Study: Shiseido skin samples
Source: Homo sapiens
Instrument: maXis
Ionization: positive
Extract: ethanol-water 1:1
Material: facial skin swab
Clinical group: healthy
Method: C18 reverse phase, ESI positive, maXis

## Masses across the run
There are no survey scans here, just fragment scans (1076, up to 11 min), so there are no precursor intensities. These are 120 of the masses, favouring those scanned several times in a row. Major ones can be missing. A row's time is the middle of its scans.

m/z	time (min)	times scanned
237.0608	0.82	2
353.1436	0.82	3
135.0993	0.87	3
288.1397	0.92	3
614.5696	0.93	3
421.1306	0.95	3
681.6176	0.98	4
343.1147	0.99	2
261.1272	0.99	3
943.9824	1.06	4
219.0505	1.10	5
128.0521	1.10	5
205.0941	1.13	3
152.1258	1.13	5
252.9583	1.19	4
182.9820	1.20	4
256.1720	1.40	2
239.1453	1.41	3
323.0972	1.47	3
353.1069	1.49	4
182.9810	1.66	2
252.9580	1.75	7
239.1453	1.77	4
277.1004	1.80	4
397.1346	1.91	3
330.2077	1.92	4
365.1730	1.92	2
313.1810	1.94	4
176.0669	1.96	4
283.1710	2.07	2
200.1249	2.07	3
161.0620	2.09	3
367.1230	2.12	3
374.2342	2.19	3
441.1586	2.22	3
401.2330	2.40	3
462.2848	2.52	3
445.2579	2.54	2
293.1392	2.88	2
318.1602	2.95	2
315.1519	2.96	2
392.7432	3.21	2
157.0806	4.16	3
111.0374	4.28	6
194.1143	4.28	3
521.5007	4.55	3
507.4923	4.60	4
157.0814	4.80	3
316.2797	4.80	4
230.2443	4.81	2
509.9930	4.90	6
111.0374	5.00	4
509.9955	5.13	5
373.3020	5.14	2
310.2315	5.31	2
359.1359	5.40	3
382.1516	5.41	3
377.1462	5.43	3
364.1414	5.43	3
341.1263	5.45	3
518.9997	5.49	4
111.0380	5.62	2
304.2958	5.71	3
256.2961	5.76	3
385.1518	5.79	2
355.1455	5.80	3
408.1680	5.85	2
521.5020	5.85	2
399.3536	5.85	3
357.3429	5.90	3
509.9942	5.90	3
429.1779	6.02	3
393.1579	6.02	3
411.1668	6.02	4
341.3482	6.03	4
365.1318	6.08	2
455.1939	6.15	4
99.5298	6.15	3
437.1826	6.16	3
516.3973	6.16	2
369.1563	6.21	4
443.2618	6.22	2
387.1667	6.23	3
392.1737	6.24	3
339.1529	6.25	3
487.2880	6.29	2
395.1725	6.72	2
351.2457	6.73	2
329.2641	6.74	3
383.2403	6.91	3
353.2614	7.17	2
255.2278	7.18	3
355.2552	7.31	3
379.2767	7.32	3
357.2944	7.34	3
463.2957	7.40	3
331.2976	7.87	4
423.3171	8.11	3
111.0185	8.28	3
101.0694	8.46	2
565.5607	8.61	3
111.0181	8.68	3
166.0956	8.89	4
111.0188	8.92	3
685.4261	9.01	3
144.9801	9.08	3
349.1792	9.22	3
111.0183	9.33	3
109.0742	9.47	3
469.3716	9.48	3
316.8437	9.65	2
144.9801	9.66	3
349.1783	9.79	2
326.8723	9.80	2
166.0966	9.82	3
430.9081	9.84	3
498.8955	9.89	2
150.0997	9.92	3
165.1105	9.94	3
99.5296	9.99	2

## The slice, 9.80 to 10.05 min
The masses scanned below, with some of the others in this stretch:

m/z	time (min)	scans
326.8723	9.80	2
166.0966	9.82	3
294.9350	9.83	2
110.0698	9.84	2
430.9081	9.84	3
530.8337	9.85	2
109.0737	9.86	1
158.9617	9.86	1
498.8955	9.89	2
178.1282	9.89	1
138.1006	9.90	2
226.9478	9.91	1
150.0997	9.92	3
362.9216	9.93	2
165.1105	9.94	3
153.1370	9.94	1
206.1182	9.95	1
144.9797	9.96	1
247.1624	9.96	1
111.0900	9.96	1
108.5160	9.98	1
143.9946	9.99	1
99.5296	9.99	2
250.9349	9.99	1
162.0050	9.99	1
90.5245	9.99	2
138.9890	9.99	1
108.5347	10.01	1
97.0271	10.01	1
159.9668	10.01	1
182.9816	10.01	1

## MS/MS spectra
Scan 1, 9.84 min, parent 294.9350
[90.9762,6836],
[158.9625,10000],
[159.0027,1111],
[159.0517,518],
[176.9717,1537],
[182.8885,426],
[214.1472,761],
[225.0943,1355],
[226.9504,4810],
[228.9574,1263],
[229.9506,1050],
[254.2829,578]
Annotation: Reads as inorganic or metal-containing ion.

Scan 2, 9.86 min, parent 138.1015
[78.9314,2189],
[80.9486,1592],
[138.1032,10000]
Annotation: Best ion formula, uncertain: C7H12N3+. A better scan would help confirm this.

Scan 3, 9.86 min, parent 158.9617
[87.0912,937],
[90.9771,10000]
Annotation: Reads as salt cluster ion. A better scan would help confirm this.

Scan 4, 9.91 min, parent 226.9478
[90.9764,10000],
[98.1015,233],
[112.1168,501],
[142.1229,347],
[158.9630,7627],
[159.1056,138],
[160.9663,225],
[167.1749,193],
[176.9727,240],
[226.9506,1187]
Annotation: Reads as inorganic or metal-containing ion. A better scan would help confirm this.

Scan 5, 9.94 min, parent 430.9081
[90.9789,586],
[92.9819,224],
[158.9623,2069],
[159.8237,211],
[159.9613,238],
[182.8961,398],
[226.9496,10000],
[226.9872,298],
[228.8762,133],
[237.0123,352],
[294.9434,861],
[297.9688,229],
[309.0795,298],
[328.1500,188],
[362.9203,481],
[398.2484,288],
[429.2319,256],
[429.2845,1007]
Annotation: Reads as inorganic or metal-containing ion.

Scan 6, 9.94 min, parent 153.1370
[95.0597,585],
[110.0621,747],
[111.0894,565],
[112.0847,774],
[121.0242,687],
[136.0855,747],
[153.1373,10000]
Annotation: Composition C9H17N2+; not identified further. A better scan would help confirm this.

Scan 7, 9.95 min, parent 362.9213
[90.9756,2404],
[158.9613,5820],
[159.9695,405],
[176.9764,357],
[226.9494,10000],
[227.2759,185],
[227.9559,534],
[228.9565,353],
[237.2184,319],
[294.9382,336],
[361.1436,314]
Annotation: Reads as inorganic or metal-containing ion.

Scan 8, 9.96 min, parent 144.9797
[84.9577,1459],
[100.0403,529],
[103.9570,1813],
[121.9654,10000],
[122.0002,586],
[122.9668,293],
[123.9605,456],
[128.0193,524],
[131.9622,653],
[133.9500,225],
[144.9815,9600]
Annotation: Reads as inorganic or metal-containing ion.

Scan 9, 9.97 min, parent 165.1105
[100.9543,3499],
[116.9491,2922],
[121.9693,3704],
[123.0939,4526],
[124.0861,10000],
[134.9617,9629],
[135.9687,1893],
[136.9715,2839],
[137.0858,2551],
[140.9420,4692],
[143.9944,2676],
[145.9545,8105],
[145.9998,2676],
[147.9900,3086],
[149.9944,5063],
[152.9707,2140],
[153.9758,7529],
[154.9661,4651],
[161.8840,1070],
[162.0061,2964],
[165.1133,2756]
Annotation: Best ion formula, uncertain: C6H14N4Na+. A better scan would help confirm this. Much of the strong signal is not assigned to this ion.

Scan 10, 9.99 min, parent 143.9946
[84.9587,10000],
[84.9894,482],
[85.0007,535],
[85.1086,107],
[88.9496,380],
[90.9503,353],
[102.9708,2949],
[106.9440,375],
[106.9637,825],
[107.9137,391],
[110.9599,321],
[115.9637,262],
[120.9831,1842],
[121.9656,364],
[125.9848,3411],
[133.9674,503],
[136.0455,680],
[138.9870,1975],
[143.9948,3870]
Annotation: Reads as inorganic or metal-containing ion.

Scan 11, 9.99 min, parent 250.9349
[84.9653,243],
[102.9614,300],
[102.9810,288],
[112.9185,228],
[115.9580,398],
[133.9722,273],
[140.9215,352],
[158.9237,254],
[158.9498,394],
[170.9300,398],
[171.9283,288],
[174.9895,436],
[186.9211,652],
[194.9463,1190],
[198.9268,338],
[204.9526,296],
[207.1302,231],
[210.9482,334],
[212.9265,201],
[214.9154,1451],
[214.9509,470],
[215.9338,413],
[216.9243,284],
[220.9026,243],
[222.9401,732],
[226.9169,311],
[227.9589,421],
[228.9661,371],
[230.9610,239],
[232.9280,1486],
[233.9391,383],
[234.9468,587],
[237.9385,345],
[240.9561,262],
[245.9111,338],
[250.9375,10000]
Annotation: Reads as inorganic or metal-containing ion. A better scan would help confirm this.

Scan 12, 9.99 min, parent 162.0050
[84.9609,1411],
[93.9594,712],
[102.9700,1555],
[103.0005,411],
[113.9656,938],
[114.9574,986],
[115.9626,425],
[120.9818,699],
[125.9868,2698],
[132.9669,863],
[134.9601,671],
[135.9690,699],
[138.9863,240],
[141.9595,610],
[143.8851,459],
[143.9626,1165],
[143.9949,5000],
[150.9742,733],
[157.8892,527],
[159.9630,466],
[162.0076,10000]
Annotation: Reads as inorganic or metal-containing ion. A better scan would help confirm this.

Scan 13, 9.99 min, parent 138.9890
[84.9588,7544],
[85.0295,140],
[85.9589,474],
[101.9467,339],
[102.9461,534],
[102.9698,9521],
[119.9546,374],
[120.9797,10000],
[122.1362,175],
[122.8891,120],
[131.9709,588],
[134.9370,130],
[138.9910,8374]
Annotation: Reads as inorganic or metal-containing ion.

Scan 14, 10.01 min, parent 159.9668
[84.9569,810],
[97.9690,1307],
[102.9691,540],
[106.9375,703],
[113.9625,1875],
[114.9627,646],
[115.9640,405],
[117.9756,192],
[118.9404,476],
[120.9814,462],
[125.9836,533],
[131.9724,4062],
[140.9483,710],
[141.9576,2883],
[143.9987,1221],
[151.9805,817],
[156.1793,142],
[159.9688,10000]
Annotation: Reads as inorganic or metal-containing ion.

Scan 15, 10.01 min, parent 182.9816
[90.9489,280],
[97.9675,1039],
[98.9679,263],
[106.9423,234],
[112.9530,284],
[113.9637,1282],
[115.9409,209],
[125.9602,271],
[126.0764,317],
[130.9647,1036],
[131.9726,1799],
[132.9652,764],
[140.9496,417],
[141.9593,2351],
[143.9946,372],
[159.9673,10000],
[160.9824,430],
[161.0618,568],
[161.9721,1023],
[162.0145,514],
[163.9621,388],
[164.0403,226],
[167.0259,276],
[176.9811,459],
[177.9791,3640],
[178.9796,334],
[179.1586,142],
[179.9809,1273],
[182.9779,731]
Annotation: Reads as inorganic or metal-containing ion. A better scan would help confirm this.

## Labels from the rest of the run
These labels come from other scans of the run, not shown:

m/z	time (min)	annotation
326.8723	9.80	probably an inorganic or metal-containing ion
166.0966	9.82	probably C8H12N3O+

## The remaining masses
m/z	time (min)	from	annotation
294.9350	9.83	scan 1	probably an inorganic or metal-containing ion
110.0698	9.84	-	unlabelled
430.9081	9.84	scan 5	probably an inorganic or metal-containing ion
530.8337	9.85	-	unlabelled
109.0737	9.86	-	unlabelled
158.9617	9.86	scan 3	probably a salt cluster ion
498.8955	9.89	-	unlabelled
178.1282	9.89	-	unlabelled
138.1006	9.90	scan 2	tentatively C7H12N3+
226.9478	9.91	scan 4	probably an inorganic or metal-containing ion
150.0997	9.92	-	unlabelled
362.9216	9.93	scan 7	probably an inorganic or metal-containing ion
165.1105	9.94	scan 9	tentatively C6H14N4Na+ (the spectrum may be mixed)
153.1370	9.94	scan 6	probably C9H17N2+
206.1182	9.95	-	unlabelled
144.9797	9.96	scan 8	probably an inorganic or metal-containing ion
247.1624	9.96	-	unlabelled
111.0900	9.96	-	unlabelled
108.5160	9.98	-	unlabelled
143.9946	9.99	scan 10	probably an inorganic or metal-containing ion
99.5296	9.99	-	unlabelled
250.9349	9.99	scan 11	probably an inorganic or metal-containing ion
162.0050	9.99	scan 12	probably an inorganic or metal-containing ion
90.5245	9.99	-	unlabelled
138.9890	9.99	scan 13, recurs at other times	probably an inorganic or metal-containing ion (perhaps background, or a peak's tail)
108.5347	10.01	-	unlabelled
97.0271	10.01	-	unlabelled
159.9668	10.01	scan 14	probably an inorganic or metal-containing ion
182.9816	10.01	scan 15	probably an inorganic or metal-containing ion